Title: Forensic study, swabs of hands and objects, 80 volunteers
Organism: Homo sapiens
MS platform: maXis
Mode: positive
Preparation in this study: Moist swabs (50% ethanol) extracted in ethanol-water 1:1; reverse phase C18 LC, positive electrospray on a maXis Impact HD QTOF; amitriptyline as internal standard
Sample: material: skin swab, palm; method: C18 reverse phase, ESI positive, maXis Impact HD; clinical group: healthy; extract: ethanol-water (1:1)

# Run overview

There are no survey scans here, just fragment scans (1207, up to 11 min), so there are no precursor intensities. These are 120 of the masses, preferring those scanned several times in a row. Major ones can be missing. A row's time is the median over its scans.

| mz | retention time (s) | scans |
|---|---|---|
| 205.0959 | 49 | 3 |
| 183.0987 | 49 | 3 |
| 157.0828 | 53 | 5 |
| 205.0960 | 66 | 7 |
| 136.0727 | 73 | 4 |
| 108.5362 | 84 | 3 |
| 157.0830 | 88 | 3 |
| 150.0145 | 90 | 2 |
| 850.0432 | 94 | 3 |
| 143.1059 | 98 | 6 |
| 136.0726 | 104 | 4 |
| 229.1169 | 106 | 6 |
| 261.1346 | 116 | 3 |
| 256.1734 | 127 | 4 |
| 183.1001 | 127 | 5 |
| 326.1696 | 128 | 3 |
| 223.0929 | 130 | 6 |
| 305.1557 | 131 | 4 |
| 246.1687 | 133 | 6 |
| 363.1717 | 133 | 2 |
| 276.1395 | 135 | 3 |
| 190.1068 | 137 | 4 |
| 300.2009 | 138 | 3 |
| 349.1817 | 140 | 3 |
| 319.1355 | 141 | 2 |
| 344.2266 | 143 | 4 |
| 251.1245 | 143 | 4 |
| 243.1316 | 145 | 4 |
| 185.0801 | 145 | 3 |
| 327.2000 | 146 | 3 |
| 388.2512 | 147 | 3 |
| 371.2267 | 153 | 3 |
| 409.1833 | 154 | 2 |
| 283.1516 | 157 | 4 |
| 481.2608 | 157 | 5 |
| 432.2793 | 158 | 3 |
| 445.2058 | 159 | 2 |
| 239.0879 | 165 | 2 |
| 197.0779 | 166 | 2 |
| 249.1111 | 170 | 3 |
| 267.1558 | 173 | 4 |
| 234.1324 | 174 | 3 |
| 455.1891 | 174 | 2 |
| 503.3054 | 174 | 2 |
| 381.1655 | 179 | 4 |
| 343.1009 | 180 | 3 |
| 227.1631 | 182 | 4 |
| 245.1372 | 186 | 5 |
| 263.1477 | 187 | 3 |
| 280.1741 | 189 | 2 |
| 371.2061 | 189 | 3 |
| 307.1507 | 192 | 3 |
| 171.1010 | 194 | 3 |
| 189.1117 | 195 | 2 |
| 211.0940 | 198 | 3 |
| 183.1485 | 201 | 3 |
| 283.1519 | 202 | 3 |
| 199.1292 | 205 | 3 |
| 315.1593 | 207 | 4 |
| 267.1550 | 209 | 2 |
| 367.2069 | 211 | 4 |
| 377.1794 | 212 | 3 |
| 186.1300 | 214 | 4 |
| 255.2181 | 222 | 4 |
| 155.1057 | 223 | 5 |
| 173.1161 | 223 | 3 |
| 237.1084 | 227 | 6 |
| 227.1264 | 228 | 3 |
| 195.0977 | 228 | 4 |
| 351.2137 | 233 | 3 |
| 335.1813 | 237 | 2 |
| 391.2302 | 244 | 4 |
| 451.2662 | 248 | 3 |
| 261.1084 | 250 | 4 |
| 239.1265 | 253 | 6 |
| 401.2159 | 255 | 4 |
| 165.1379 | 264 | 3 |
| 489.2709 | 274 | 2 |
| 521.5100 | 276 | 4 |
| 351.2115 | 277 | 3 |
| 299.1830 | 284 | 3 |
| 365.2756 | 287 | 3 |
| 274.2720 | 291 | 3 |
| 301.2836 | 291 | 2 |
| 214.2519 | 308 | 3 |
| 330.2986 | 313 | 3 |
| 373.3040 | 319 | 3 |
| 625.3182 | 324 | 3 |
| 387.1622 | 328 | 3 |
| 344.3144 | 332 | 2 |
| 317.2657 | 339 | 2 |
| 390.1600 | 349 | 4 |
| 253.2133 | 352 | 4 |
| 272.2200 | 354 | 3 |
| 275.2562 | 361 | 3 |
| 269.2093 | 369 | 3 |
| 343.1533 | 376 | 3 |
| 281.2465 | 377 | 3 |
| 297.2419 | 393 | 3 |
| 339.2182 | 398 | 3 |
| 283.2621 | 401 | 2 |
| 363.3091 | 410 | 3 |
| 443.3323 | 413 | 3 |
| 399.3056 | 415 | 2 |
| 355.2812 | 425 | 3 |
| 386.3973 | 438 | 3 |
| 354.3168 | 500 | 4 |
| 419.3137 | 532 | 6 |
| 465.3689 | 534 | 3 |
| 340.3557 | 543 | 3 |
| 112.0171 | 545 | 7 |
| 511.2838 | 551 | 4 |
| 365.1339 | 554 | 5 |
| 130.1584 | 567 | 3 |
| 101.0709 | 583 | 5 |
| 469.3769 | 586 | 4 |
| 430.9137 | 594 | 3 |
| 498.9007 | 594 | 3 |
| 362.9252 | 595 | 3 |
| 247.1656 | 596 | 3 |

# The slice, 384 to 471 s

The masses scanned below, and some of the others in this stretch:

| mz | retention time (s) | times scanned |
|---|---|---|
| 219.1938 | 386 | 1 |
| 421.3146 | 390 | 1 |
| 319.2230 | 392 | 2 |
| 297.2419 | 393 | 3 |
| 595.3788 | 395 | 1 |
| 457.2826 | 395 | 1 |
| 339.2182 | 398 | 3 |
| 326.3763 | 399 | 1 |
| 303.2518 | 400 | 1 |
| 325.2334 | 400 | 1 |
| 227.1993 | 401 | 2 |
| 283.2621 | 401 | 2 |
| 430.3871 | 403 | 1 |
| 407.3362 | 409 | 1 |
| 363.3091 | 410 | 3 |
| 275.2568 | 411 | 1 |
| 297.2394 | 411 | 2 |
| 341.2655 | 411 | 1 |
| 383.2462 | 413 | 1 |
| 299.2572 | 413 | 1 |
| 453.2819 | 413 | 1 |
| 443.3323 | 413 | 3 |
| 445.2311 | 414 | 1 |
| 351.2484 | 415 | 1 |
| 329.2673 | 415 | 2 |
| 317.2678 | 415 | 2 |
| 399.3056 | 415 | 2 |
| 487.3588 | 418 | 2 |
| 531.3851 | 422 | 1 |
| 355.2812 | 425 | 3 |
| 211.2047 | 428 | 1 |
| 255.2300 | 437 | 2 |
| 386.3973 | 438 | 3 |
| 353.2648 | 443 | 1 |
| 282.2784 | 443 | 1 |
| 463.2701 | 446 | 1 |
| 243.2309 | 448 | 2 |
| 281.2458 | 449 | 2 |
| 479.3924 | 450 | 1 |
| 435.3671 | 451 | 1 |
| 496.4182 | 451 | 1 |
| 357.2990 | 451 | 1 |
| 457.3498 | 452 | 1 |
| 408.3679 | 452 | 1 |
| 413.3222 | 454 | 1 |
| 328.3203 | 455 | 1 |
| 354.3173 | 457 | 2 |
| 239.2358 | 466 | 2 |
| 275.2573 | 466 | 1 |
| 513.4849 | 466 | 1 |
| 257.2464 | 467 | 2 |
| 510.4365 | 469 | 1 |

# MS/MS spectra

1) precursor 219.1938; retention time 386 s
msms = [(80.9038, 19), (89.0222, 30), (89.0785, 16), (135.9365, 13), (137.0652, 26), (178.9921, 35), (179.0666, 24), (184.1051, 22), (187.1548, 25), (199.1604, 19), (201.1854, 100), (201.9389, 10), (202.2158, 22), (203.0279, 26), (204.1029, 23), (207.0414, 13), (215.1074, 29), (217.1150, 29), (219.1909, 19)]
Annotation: The ion is C12H27O3+. A better scan would help confirm this. Some main peaks are unassigned, so the spectrum may be mixed.

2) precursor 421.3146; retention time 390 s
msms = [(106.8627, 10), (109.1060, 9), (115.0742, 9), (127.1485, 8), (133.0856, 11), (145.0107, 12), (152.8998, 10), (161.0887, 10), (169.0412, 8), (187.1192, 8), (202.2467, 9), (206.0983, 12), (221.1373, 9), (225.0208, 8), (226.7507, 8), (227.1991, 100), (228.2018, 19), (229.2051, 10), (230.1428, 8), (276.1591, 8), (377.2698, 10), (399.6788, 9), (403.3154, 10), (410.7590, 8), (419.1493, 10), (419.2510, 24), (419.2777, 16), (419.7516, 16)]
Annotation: Ion formula probably C22H45O7+.
Ranked candidates for C22H44O7 [M+H]+: CCCCCCCCCCCC(=O)OCCOCCOCCOCCOCCO: 15%; not listed: 85%

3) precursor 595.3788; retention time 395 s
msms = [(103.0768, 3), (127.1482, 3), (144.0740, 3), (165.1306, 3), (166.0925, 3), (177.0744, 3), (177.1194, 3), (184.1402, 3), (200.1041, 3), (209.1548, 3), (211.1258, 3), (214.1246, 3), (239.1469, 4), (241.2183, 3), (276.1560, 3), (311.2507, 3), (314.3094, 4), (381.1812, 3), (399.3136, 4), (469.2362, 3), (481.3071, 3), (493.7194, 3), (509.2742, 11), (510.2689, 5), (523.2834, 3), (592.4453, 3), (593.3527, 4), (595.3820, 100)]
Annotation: Ion formula probably C31H56NaO9+. Another ion of the same compound would help confirm this.

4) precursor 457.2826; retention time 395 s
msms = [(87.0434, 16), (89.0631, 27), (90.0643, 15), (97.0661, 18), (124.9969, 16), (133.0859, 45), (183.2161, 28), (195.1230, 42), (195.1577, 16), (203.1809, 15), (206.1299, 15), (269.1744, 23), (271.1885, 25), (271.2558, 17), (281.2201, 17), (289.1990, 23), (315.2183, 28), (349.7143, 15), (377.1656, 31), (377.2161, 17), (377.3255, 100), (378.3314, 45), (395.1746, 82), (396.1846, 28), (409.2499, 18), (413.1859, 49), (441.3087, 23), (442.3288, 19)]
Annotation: Neutral losses: SO3 to 377.3255. By mass alone: 87.0434 C4H7O2+.

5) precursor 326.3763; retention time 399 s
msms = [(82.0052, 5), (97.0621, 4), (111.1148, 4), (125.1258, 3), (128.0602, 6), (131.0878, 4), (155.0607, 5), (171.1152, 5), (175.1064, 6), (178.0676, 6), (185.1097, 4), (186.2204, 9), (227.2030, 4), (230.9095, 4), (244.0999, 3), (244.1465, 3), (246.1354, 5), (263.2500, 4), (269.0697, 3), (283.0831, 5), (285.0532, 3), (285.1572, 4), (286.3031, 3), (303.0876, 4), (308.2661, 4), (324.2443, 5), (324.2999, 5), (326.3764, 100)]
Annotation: Ion formula probably C22H48N+.

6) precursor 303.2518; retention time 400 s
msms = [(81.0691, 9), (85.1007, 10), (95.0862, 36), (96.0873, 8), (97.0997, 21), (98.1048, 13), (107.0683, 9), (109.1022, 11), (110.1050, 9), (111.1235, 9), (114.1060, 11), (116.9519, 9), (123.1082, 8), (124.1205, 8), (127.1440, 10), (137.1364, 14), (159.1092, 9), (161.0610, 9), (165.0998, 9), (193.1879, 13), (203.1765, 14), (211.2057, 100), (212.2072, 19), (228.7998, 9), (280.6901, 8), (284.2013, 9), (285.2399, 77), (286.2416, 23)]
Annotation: Neutral losses: H2O to 285.2399. Assigned ions: 285.2399 C17H33O3+, 211.2057 C14H27O+. Tentatively the lipid MG 14:0 (C17H34O4, [M+H]+).

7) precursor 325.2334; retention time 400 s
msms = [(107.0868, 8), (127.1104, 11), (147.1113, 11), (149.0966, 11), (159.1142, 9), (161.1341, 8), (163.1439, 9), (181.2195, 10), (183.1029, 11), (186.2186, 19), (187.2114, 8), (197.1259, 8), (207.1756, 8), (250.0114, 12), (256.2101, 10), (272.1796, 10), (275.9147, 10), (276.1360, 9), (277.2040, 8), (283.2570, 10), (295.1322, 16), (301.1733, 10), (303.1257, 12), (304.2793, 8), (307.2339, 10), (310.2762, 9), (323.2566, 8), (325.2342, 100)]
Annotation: Appears at about the same time as scan 6, and the two masses fit one molecule, C17H34O4, as [M+H]+ there and [M+Na]+ here. The ion is then C17H34NaO4+.

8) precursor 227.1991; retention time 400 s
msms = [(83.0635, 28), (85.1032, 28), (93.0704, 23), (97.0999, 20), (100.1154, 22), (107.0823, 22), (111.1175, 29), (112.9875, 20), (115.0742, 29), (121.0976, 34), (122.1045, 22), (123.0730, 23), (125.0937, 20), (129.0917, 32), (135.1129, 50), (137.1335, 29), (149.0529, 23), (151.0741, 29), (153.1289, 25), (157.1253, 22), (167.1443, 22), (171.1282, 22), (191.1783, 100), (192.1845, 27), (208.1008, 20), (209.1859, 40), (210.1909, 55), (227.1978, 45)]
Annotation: Neutral losses: 2 H2O to 191.1783. Assigned product ions: 191.1783 C14H23+, 129.0917 C7H13O2+, 115.0742 C6H11O2+, 111.1175 C8H15+. The ion is C14H27O2+. Some main peaks are unassigned, so the spectrum may be mixed.

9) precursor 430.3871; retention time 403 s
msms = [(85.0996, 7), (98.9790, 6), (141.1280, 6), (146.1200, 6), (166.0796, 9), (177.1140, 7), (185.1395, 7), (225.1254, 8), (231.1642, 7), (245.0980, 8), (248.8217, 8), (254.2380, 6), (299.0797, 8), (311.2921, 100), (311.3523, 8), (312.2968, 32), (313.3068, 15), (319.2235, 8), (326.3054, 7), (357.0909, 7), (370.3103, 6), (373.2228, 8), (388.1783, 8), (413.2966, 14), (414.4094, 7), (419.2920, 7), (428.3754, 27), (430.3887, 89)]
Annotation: Assigned product ions: 326.3054 C20H40NO2+, 311.2921 C20H39O2+, 141.1280 C9H17O+. Ion formula probably C25H52NO4+.

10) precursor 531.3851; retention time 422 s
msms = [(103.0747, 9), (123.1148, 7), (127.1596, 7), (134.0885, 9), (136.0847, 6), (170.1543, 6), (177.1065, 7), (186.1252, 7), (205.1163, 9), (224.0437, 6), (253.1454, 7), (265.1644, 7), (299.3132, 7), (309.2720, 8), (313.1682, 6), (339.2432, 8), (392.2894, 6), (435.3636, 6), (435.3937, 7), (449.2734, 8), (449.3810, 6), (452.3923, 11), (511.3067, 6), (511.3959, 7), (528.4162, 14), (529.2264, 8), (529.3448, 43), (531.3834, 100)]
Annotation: Ion formula probably C27H56NaO8+. Another ion of the same compound would help confirm this.

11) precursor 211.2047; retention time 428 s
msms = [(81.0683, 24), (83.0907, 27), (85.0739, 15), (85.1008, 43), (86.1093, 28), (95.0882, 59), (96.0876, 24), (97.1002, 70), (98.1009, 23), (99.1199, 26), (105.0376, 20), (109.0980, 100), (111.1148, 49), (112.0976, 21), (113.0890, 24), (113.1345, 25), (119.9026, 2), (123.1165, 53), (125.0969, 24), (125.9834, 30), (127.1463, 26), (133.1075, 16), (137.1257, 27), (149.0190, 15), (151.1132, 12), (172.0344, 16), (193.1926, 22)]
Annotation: Assigned product ions: 123.1165 C9H15+, 97.1002 C7H13+, 85.1008 C6H13+. Ion C14H27O+, likely [M+H]+ of C14H26O; structure open. Some main peaks are unassigned, so the spectrum may be mixed.

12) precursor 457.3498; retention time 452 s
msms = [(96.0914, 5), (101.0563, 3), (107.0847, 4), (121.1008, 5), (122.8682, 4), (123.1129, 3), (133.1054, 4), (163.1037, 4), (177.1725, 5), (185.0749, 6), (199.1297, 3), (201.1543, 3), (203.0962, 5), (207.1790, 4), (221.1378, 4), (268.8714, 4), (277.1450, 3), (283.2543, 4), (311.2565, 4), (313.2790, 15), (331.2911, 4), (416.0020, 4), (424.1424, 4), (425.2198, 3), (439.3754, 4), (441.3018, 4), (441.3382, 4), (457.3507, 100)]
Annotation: The ion is C24H50NaO6+. Another ion of the same compound would help confirm this.

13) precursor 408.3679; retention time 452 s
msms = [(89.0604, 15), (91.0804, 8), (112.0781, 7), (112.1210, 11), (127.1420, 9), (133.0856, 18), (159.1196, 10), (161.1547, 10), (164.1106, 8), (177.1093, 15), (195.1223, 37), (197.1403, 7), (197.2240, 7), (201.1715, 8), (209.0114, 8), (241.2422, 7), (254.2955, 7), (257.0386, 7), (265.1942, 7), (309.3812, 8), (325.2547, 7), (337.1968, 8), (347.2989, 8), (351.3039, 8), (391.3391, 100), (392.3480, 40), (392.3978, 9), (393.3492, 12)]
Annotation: Ion formula probably C22H50NO5+. A better scan would help confirm this.
Ranked candidates for C22H46O5 [M+NH4]+: 2-[2-[2-(2-tetradecoxyethoxy)ethoxy]ethoxy]ethanol, CCCCCCCCCCCCCCOCCOCCOCCOCCO: 24%; 1-[2-[2-[2-(2-heptoxyethoxy)ethoxy]ethoxy]ethoxy]heptane, CCCCCCCOCCOCCOCCOCCOCCCCCCC: 3%; not listed: 73%

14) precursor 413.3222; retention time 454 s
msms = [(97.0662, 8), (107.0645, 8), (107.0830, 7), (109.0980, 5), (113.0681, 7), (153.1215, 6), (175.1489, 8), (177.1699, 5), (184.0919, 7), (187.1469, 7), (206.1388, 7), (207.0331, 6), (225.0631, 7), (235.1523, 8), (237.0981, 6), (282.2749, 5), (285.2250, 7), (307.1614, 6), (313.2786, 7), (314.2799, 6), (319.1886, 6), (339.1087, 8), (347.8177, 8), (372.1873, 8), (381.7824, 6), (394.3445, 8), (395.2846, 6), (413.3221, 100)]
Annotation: Ion formula probably C22H46NaO5+. Another ion of the same compound would help confirm this.

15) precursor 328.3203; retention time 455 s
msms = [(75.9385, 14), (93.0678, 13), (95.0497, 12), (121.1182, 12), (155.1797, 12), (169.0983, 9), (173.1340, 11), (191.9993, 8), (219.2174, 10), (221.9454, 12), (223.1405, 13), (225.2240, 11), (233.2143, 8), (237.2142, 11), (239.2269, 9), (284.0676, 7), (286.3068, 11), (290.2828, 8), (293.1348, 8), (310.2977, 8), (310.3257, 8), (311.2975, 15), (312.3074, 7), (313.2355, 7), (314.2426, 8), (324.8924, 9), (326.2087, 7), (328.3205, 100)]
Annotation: Fragments: 155.1797 C11H23+, 95.0497 C6H7O+. Ion formula probably C20H42NO2+.

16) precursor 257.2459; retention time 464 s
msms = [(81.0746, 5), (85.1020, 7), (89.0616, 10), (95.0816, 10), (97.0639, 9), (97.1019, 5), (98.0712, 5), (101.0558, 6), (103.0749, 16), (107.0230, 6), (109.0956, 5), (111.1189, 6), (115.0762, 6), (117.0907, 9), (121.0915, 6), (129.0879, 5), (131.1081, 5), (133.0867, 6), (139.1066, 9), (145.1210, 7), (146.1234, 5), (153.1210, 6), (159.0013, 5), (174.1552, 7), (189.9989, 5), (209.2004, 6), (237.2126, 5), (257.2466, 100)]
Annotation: Fragments: 117.0907 C6H13O2+, 103.0749 C5H11O2+, 97.0639 C6H9O+. The ion is C16H33O2+.

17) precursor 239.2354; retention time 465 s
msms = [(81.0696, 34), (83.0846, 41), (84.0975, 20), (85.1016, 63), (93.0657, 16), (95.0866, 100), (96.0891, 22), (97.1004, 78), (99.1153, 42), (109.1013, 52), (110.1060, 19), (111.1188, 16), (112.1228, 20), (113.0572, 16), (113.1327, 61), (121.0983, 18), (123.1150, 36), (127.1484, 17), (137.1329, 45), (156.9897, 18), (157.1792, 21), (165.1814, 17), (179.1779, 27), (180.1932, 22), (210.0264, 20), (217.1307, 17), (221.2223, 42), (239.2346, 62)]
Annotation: Assigned ions: 97.1004 C7H13+, 85.1016 C6H13+. The ion is C16H31O+.

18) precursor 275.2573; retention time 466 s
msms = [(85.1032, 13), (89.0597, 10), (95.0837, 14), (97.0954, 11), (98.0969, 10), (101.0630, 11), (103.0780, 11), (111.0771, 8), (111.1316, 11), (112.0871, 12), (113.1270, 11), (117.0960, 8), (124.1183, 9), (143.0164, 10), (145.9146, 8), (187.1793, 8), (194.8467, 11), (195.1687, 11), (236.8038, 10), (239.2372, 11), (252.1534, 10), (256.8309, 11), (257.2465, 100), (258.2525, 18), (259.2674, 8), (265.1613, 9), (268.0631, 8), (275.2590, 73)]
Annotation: Neutral losses: H2O to 257.2465, 2 H2O to 239.2372. Fragment formulas: 257.2465 C16H33O2+, 239.2372 C16H31O+. Ion formula probably C16H35O3+.

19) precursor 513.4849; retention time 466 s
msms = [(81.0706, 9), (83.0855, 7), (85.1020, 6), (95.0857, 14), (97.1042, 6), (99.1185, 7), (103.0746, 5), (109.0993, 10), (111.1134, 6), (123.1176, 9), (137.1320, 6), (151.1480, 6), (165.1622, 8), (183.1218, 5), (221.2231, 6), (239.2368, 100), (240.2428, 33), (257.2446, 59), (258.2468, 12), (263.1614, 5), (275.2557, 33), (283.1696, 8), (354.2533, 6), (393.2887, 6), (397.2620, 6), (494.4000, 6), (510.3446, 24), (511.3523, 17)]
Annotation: The ion is C32H65O4+. A better scan would help confirm this.

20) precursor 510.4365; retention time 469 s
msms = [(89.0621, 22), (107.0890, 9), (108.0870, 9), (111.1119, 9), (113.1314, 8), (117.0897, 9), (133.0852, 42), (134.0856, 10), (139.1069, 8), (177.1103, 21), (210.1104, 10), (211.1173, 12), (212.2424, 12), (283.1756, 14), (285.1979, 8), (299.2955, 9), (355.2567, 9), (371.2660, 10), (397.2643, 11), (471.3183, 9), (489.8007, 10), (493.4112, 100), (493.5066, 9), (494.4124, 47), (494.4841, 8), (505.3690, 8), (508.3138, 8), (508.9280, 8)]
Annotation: Neutral losses: NH3 to 493.4112. [M+NH4]+ of C27H56O7; a weak lead is CCCCCCCCCCCCCCCOCCOCCOCCOCCOCCOCCO or something close to it. A better scan would help confirm this.

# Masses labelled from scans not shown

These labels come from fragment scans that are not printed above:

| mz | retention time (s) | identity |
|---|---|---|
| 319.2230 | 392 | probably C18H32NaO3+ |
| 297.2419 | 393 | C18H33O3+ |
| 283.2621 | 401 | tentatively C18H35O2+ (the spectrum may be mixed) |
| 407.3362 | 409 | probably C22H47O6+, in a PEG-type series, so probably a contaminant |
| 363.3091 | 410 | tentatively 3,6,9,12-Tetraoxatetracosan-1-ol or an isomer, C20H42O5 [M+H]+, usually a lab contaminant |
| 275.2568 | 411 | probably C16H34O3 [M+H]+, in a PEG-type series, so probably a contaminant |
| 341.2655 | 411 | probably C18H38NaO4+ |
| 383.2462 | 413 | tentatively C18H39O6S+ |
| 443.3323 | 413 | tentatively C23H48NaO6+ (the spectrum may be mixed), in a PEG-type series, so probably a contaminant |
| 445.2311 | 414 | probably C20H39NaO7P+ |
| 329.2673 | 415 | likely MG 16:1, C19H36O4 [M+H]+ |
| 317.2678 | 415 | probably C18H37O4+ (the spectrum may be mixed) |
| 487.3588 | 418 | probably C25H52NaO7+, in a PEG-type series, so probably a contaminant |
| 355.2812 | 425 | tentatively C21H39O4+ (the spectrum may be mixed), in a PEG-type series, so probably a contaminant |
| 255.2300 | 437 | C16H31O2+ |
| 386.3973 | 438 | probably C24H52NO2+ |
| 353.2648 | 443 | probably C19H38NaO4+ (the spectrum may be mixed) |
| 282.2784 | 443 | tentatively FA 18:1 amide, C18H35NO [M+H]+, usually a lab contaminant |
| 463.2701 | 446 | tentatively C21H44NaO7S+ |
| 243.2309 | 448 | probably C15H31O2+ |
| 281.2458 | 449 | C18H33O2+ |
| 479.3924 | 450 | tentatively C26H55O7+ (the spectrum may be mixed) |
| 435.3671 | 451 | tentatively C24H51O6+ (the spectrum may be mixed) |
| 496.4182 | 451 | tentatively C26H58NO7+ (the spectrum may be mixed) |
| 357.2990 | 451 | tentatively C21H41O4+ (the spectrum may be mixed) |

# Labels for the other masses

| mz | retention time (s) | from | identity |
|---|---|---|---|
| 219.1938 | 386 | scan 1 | probably C12H27O3+ (the spectrum may be mixed) |
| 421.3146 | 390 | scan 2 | tentatively C22H45O7+ |
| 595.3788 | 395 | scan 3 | tentatively C31H56NaO9+ |
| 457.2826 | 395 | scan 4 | unlabelled |
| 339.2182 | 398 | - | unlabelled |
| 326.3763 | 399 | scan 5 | tentatively C22H48N+ |
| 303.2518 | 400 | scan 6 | tentatively MG 14:0, C17H34O4 [M+H]+ |
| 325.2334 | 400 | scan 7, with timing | probably [M+Na]+ of the molecule that gives 303.2518 (tentatively MG 14:0) |
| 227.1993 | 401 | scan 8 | probably C14H27O2+ (the spectrum may be mixed) |
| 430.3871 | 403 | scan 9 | tentatively C25H52NO4+ |
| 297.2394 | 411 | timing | probably [M+Na]+ of the molecule that gives 275.2568 (C16H34O3), in a PEG-type series, so probably a contaminant |
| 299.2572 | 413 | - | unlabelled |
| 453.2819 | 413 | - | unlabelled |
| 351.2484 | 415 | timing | probably [M+Na]+ of the molecule that gives 329.2673 (likely MG 16:1) |
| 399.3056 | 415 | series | probably an ethoxylated polymer, in a series with steps of C2H4O |
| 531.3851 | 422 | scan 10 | tentatively C27H56NaO8+, in a PEG-type series, so probably a contaminant |
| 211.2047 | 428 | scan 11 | probably C14H26O [M+H]+ (the spectrum may be mixed) |
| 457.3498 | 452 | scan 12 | probably C24H50NaO6+ |
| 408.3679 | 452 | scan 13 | tentatively C22H50NO5+ |
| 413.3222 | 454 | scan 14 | tentatively C22H46NaO5+ |
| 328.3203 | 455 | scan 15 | tentatively C20H42NO2+ |
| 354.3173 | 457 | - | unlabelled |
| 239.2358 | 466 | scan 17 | probably C16H31O+ |
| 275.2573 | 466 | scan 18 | tentatively C16H35O3+ |
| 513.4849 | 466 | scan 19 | probably C32H65O4+ |
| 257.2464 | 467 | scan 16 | probably C16H33O2+ |
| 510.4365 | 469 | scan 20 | tentatively CCCCCCCCCCCCCCCOCCOCCOCCOCCOCCOCCO or an isomer, C27H56O7 [M+NH4]+, usually a lab contaminant |

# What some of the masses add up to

- At 400 s, 2 masses probably come from one molecule, tentatively MG 14:0 (C17H34O4): 303.2518 [M+H]+ and 325.2334 [M+Na]+.
- At 411 s, 2 masses probably come from one molecule, C16H34O3, in a PEG-type series, so probably a contaminant: 275.2568 [M+H]+ and 297.2394 [M+Na]+.
- At 415 s, 2 masses probably come from one molecule, likely MG 16:1 (C19H36O4): 329.2673 [M+H]+ and 351.2484 [M+Na]+.